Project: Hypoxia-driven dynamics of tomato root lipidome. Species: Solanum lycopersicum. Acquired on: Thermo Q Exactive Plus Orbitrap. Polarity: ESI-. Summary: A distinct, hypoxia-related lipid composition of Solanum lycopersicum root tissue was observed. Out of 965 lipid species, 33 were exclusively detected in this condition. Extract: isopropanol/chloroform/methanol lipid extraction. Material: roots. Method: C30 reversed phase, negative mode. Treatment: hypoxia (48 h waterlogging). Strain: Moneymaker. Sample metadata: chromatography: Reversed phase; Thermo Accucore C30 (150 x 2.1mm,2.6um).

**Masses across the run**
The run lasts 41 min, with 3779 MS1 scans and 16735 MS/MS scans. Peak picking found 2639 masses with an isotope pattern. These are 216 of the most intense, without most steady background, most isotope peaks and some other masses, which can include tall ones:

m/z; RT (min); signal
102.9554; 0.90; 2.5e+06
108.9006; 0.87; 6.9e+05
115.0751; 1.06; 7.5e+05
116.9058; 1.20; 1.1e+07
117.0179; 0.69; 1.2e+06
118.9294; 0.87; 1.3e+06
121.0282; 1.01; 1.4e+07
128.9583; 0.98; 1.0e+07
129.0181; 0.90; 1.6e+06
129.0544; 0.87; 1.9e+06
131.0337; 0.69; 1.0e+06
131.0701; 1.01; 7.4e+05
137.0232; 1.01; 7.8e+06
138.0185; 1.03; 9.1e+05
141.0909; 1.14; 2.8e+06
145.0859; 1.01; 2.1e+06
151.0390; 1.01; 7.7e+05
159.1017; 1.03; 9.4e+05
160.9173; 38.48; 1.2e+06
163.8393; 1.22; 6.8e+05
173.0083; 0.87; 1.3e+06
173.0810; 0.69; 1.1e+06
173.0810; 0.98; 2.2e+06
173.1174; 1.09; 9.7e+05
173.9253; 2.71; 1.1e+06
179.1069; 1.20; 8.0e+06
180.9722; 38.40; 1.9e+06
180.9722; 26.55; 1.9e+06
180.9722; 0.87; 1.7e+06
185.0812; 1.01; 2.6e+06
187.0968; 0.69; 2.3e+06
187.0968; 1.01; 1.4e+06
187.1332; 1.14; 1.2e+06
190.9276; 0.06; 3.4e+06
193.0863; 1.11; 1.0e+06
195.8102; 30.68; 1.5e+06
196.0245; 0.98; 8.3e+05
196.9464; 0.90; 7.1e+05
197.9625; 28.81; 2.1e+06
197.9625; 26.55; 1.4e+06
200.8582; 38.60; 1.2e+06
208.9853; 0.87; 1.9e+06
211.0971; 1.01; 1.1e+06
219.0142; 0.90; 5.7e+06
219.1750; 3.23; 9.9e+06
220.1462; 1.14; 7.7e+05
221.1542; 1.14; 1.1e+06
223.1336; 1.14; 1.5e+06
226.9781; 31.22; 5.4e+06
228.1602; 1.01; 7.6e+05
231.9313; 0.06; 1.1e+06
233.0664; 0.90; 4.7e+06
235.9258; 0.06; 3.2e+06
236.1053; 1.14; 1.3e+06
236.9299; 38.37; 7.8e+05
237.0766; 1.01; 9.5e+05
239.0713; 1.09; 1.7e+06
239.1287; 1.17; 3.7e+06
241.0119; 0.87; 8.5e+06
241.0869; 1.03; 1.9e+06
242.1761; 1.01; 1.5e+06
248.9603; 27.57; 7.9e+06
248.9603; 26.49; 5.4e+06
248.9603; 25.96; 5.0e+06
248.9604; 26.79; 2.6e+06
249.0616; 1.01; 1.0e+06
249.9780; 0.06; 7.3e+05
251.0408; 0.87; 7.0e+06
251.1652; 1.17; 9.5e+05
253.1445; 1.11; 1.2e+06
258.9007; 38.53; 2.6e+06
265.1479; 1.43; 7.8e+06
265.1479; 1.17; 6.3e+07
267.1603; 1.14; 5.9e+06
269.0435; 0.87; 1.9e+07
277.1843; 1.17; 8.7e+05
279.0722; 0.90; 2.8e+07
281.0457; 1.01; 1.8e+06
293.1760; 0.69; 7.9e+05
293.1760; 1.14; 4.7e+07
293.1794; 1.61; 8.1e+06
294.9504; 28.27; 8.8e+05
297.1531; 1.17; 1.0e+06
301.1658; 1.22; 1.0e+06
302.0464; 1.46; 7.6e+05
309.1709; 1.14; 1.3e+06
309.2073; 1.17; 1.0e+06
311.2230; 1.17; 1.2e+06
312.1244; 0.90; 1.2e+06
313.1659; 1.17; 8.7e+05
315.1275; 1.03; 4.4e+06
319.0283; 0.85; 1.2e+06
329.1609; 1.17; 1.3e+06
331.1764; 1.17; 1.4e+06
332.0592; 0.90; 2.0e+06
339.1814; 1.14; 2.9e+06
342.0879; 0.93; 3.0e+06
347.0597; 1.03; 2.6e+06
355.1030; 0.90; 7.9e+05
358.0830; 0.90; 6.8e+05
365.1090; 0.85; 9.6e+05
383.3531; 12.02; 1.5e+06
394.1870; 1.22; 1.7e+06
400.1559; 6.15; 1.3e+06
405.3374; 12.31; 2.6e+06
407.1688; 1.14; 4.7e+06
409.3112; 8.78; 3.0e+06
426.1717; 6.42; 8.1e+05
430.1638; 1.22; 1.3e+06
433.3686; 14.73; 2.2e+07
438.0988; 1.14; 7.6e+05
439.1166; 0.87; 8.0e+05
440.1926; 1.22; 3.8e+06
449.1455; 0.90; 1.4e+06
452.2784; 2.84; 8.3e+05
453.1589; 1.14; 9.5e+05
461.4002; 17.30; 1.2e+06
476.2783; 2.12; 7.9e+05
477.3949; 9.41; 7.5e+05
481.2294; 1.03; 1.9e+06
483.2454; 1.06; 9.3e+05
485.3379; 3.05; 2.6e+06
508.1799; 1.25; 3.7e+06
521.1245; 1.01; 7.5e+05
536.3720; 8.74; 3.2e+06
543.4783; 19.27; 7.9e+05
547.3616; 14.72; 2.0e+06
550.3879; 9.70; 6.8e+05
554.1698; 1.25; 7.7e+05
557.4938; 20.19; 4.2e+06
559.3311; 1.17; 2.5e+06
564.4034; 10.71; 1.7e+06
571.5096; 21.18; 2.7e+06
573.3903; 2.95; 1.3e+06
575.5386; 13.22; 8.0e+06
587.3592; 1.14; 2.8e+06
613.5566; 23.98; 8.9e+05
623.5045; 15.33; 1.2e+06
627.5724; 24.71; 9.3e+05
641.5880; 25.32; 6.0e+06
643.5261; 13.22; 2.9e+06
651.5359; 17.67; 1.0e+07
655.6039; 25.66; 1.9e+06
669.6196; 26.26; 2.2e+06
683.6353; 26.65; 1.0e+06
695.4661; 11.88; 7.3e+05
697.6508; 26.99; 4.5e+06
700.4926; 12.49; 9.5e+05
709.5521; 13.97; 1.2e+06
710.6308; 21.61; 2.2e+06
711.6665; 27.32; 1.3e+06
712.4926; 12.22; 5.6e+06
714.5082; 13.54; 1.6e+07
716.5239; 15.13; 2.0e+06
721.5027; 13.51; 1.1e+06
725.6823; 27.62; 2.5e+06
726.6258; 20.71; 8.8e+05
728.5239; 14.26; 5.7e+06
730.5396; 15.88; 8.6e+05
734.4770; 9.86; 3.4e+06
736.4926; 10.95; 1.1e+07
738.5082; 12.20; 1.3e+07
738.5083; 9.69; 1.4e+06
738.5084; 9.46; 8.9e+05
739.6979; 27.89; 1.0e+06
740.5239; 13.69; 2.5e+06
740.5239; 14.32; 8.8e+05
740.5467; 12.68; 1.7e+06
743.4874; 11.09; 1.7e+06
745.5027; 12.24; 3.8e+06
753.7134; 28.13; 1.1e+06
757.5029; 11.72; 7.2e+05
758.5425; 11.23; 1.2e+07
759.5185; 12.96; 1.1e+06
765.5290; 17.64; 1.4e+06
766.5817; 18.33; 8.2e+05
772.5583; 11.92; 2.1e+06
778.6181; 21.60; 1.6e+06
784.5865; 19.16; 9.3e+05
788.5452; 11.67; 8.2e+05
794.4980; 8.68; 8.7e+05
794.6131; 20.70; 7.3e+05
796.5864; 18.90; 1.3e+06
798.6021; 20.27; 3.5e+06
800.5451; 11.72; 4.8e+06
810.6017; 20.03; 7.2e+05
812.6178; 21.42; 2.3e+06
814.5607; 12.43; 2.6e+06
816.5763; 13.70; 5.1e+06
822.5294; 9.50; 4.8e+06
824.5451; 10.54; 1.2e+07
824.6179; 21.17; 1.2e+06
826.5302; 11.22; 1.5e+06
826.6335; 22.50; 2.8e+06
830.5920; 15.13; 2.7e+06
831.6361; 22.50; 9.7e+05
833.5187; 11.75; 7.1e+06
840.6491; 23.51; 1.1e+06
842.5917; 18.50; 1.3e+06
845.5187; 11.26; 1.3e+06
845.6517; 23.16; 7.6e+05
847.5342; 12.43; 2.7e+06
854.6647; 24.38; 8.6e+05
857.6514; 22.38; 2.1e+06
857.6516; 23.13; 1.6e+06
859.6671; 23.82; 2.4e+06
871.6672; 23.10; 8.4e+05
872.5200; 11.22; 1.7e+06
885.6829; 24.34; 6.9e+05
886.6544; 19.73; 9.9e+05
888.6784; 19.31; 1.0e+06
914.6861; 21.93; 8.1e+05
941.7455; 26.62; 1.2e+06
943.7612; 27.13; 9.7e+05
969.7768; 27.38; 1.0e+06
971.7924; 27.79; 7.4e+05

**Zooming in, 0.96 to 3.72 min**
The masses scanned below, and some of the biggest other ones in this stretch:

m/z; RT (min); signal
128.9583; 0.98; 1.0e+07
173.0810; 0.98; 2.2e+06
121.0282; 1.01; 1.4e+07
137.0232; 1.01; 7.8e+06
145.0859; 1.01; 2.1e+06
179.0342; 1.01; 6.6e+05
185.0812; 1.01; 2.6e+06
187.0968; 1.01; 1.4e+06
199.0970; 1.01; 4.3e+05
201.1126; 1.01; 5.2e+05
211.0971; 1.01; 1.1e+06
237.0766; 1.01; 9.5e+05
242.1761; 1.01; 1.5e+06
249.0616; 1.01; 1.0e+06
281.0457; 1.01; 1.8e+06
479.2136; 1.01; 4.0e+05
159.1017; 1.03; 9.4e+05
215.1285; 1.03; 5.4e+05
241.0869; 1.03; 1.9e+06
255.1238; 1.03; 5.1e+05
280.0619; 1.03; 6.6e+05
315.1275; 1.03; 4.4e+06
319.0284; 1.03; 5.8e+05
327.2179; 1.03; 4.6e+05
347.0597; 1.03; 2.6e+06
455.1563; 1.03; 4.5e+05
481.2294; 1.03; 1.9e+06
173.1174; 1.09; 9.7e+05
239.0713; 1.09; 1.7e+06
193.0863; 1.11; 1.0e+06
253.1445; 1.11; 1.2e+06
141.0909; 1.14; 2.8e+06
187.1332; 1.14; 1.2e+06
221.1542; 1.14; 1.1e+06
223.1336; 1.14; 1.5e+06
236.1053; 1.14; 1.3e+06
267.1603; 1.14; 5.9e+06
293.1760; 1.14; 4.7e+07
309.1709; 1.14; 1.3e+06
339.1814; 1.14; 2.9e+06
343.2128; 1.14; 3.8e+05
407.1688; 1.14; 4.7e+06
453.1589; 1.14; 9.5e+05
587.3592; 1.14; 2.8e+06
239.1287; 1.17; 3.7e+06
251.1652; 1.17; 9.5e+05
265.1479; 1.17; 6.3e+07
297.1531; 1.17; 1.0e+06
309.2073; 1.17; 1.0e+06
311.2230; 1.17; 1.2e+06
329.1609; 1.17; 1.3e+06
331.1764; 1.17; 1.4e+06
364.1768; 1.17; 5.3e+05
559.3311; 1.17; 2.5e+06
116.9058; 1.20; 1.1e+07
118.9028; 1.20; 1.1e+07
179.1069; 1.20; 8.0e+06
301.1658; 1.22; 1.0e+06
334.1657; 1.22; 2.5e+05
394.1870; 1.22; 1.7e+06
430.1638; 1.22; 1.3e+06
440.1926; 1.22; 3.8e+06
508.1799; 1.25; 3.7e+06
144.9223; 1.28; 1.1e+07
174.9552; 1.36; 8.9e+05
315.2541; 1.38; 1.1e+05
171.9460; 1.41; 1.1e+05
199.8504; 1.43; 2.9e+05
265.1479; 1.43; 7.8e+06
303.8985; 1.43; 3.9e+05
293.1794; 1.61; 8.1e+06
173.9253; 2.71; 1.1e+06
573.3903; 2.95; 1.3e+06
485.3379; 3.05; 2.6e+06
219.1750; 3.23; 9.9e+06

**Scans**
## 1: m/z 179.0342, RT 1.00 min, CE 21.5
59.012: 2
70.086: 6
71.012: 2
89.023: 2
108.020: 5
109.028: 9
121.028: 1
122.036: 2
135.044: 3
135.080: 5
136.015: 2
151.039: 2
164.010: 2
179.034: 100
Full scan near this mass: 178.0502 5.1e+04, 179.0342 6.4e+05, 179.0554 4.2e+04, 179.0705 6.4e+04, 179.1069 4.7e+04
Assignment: Losses from the precursor: CO to 151.039, CO2 to 135.044. No formula scored well. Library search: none.

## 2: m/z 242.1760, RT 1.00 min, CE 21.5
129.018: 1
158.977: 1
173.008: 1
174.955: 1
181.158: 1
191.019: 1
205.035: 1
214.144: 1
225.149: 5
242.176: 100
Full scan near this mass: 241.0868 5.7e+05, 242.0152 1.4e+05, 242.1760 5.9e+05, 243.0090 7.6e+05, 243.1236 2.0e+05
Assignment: Ion formula probably C13H24NO3-. This scan alone may not settle the call.

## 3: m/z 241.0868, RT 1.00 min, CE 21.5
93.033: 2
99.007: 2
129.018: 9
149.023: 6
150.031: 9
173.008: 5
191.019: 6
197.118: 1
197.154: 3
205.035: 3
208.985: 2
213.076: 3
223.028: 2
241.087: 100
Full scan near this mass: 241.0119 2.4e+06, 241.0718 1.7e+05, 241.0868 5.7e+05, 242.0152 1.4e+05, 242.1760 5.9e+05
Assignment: Composition C15H13O3-; not identified further. Possibly formed in the source. The spectrum may be mixed.

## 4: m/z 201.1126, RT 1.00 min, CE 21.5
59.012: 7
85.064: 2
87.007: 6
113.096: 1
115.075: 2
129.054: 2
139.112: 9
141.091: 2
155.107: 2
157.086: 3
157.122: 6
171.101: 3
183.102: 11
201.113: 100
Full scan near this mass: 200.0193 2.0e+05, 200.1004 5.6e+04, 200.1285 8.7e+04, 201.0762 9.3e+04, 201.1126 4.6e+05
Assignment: Composition C10H17O4-; not identified further.

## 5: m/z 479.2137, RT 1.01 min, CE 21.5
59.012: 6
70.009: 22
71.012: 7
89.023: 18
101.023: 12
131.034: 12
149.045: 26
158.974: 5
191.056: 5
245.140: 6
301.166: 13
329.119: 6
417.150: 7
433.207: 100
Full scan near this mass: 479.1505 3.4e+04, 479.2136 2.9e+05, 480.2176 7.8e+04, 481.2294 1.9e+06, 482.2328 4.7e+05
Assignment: Composition C21H35O12-; not identified further.
Fragment ions:
149.045: C5H9O5-
191.056: C7H11O6-
245.140: C12H21O5-
301.166: C15H25O6-
433.207: C20H33O10- loss of CH2O2

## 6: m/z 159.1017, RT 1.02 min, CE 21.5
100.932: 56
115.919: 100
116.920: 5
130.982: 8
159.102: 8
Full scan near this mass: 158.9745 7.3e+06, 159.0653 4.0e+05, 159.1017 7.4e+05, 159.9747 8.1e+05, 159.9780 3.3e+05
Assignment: Reads as inorganic or metal-containing ion. The spectrum may be mixed.

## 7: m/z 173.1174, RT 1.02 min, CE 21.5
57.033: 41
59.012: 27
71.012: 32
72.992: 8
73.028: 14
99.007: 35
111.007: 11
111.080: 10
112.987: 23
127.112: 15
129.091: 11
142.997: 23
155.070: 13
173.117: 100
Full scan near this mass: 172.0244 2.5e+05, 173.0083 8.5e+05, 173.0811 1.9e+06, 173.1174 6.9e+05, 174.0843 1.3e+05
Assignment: Losses from the precursor: CH2O2 to 127.112. No formula scored well. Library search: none. The spectrum may be mixed.

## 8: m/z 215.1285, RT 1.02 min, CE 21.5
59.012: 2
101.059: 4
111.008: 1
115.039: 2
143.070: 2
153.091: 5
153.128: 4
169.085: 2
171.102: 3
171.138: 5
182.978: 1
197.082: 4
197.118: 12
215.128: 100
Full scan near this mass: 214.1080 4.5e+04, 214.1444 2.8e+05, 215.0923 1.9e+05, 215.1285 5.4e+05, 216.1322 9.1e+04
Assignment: C11H19O4-; most likely C11H20O4 as [M-H]-. No structure assigned.
Fragment ions:
153.128: C10H17O- loss of CH2O3
171.102: C9H15O3- loss of C2H4O
171.138: C10H19O2- loss of CO2
197.118: C11H17O3- loss of H2O
215.128: C11H19O4- precursor

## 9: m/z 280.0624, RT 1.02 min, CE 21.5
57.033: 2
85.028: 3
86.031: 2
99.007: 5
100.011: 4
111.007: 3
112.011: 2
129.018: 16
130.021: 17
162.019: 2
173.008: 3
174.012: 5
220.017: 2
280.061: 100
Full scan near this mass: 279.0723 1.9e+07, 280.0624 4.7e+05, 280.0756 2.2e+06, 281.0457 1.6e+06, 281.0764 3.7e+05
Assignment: Ion formula probably C16H10NO4-. This scan alone may not settle the call. The spectrum may be mixed.

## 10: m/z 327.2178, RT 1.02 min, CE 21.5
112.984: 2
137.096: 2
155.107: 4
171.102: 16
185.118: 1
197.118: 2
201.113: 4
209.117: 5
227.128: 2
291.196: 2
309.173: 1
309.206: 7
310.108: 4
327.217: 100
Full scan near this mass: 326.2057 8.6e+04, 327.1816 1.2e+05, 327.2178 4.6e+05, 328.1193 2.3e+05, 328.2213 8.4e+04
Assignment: Tentatively the lipid FA 18:2;O3 (C18H32O5, [M-H]-).
Fragment ions:
155.107: C9H15O2-
171.102: C9H15O3-
185.118: C10H17O3-
197.118: C11H17O3-
201.113: C10H17O4-
209.117: C12H17O3-
227.128: C12H19O4-
291.196: C18H27O3- loss of 2 H2O
309.206: C18H29O4- loss of H2O
327.217: C18H31O5- precursor

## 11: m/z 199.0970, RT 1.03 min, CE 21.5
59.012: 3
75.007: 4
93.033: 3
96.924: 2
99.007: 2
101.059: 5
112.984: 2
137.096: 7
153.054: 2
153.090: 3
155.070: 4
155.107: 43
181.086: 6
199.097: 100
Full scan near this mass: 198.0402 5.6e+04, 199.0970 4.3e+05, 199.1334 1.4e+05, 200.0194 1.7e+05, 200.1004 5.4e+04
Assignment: Composition C10H15O4-; not identified further. This scan alone may not settle the call.

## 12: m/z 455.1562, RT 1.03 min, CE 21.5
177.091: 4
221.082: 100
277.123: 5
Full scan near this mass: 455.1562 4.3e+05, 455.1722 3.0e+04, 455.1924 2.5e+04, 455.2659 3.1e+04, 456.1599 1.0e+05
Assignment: Ion formula probably C21H27O11-.
Fragment ions:
177.091: C11H13O2-
221.082: C12H13O4-
277.123: C19H17O2-

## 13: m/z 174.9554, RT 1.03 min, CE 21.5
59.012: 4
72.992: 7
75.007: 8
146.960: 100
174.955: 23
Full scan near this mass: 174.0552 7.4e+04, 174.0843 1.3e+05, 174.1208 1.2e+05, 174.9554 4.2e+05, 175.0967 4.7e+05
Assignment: Reads as inorganic or metal-containing ion. The spectrum may be mixed.

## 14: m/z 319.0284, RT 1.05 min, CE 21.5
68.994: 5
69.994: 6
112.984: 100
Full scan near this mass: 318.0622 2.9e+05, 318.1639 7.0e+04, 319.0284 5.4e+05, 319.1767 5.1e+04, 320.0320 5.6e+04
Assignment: Ion formula probably C9H12NaO11-. Another ion of the same compound would help confirm this.

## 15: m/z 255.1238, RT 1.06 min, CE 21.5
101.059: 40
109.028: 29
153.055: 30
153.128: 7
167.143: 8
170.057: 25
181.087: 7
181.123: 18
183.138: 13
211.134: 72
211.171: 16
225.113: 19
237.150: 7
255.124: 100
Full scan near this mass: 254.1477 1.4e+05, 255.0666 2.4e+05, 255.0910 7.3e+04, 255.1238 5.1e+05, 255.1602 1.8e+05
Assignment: Composition C13H19O5-; not identified further.
Fragment ions:
153.128: C10H17O-
167.143: C11H19O- loss of C2O4
170.057: C8H10O4-•
181.087: C10H13O3- loss of C3H6O2
181.123: C11H17O2- loss of C2H2O3
183.138: C11H19O2- loss of C2O3
211.134: C12H19O3- loss of CO2
225.113: C12H17O4- loss of CH2O
255.124: C13H19O5- precursor

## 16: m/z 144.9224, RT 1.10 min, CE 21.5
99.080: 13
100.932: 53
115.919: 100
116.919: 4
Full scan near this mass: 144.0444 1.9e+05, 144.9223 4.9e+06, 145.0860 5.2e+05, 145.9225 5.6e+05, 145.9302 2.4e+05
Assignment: Reads as inorganic or metal-containing ion.

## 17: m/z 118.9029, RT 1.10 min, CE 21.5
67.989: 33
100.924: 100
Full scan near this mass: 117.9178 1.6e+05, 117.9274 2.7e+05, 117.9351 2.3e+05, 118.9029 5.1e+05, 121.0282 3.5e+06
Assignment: Reads as inorganic or metal-containing ion. This scan alone may not settle the call.

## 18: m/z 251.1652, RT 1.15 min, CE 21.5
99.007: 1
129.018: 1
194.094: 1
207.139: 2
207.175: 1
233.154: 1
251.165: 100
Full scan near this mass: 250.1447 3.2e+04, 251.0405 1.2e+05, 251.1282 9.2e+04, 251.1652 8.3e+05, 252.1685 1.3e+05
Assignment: Composition C15H23O3-; not identified further.
Fragment ions:
194.094: C11H14O3-•
207.139: C13H19O2- loss of C2H4O
207.175: C14H23O- loss of CO2
233.154: C15H21O2- loss of H2O
251.165: C15H23O3- precursor

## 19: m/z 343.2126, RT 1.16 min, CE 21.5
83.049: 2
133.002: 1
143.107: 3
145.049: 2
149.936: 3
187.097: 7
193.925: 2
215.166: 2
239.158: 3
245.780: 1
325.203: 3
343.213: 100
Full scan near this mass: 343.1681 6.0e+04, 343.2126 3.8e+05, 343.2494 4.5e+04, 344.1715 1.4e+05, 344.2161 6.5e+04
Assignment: Composition C18H31O6-; not identified further.

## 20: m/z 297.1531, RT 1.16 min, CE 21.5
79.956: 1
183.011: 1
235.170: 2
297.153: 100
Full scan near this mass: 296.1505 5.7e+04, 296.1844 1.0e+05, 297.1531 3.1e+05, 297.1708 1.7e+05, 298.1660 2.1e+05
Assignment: C16H25O3S-; most likely C16H26O3S as [M-H]-. No structure assigned.
Possible structures for C16H26O3S [M-H]- (probability):
4-decylbenzenesulfonic acid, CCCCCCCCCCc1ccc(S(=O)(=O)O)cc1 0.12
2-decylbenzenesulfonic acid, CCCCCCCCCCc1ccccc1S(=O)(=O)O 0.10
not listed 0.78
Fragment ions:
183.011: C8H7O3S-
235.170: C15H23O2- loss of CH2OS
297.153: C16H25O3S- precursor

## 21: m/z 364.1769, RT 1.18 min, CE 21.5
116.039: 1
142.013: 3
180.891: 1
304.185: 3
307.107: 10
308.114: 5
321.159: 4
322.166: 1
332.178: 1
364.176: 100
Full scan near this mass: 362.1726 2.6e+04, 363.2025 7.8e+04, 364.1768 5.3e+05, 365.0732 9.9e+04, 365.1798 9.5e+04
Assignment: Losses from the precursor: C4H8 to 308.114. Ranked ion formulas (unconfirmed): C19H26NO6-, score 0.89. If right, neutral C19H27NO6, [M-H]-. Under C19H26NO6-: assigned product ions: 322.166 C17H24NO5-, 308.114 C15H18NO6-. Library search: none.

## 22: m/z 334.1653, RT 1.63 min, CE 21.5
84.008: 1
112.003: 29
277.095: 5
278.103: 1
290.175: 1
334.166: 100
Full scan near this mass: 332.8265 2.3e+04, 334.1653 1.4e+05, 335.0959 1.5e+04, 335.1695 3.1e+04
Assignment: Ion formula probably C18H24NO5-.

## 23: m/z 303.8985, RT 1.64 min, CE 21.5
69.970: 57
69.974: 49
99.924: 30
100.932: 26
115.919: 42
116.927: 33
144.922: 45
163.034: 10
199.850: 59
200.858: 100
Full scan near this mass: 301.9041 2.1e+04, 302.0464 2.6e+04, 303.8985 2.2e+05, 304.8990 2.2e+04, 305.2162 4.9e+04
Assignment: Reads as inorganic or metal-containing ion.

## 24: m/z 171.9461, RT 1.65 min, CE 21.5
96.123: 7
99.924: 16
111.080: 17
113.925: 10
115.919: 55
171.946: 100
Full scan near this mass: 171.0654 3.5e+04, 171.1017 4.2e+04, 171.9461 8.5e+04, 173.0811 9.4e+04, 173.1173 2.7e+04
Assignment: Reads as inorganic or metal-containing ion.

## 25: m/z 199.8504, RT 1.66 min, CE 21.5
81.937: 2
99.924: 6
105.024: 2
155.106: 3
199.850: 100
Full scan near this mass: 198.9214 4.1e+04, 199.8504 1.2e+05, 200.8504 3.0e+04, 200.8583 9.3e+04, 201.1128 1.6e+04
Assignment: Reads as inorganic or metal-containing ion. This scan alone may not settle the call.

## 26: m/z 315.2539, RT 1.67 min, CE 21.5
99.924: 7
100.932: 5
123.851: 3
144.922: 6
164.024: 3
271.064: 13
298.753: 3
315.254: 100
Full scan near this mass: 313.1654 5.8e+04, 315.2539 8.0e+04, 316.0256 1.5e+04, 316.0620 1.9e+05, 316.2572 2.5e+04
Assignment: Ion formula probably C18H35O4-. This scan alone may not settle the call.

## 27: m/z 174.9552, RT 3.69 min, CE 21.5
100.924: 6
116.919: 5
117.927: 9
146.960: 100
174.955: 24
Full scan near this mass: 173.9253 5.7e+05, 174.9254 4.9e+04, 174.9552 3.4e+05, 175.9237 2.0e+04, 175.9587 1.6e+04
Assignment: Reads as inorganic or metal-containing ion.

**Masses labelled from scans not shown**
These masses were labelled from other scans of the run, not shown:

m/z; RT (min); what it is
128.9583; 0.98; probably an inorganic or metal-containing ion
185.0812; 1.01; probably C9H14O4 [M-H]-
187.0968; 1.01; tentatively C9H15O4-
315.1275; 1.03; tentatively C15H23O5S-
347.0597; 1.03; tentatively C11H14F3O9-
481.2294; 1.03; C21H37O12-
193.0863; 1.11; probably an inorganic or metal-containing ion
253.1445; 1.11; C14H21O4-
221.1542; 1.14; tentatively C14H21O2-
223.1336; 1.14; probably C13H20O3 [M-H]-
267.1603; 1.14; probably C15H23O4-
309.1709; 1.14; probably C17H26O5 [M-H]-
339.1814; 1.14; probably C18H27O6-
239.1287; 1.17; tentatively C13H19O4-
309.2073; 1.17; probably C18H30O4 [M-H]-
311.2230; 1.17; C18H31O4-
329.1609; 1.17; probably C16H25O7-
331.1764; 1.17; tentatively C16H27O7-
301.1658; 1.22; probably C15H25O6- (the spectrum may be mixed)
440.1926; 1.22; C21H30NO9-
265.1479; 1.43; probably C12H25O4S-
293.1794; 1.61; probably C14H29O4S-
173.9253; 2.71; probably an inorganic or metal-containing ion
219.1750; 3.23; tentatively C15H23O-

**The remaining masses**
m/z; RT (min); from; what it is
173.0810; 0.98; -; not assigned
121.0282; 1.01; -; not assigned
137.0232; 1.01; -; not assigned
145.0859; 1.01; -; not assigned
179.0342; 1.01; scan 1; not assigned
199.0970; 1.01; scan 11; probably C10H15O4-
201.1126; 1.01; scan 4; probably C10H17O4-
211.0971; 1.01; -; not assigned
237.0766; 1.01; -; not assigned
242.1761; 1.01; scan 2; tentatively C13H24NO3-
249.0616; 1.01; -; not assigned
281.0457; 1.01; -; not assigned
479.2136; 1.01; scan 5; C21H35O12-
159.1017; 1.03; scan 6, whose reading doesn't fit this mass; not assigned
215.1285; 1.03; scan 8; probably C11H20O4 [M-H]-
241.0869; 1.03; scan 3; probably C15H13O3- (the spectrum may be mixed)
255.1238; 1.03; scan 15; C13H19O5-
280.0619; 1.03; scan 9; tentatively C16H10NO4- (the spectrum may be mixed)
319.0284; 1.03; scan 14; tentatively C9H12NaO11-
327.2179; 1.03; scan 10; tentatively FA 18:2;O3, C18H32O5 [M-H]-
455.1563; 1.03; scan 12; tentatively C21H27O11-
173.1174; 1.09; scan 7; not assigned
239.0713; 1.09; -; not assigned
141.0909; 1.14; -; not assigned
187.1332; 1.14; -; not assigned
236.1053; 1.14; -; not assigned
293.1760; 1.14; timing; probably [M-H]- of the molecule that gives 339.1814 (C17H26O4)
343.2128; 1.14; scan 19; probably C18H31O6-
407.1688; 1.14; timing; probably [M+HCOO+HCOONa]- of the molecule that gives 339.1814 (C17H26O4)
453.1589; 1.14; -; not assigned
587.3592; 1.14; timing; probably [2M-H]- of the molecule that gives 339.1814 (C17H26O4)
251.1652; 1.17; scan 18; C15H23O3-
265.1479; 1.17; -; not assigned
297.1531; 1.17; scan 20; probably C16H26O3S [M-H]-
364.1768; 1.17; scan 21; not assigned
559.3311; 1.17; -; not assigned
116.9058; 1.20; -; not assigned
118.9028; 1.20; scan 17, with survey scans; probably an isotope peak of 116.9058
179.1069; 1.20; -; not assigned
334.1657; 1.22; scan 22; tentatively C18H24NO5-
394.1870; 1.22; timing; probably [M-H]- of the molecule that gives 440.1926 (C20H29NO7)
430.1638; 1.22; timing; probably [M+Cl]- of the molecule that gives 440.1926 (C20H29NO7)
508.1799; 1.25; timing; probably [M+HCOO+HCOONa]- of the molecule that gives 440.1926 (C20H29NO7)
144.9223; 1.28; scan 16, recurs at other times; probably an inorganic or metal-containing ion (perhaps background, or a peak's tail)
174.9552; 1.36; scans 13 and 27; probably an inorganic or metal-containing ion
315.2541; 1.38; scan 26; tentatively C18H35O4-
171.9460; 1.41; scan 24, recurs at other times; probably an inorganic or metal-containing ion (perhaps background, or a peak's tail)
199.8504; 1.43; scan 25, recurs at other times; probably an inorganic or metal-containing ion (perhaps background, or a peak's tail)
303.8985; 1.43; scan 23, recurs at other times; probably an inorganic or metal-containing ion (perhaps background, or a peak's tail)
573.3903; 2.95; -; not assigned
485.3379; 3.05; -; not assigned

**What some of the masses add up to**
- At 1.14 min, 4 masses probably come from one molecule, C17H26O4: 339.1814 [M+HCOO]-, 293.1760 [M-H]-, 407.1688 [M+HCOO+HCOONa]- and 587.3592 [2M-H]-.
- At 1.22 min, 4 masses probably come from one molecule, C20H29NO7: 440.1926 [M+HCOO]-, 394.1870 [M-H]-, 430.1638 [M+Cl]- and 508.1799 [M+HCOO+HCOONa]-.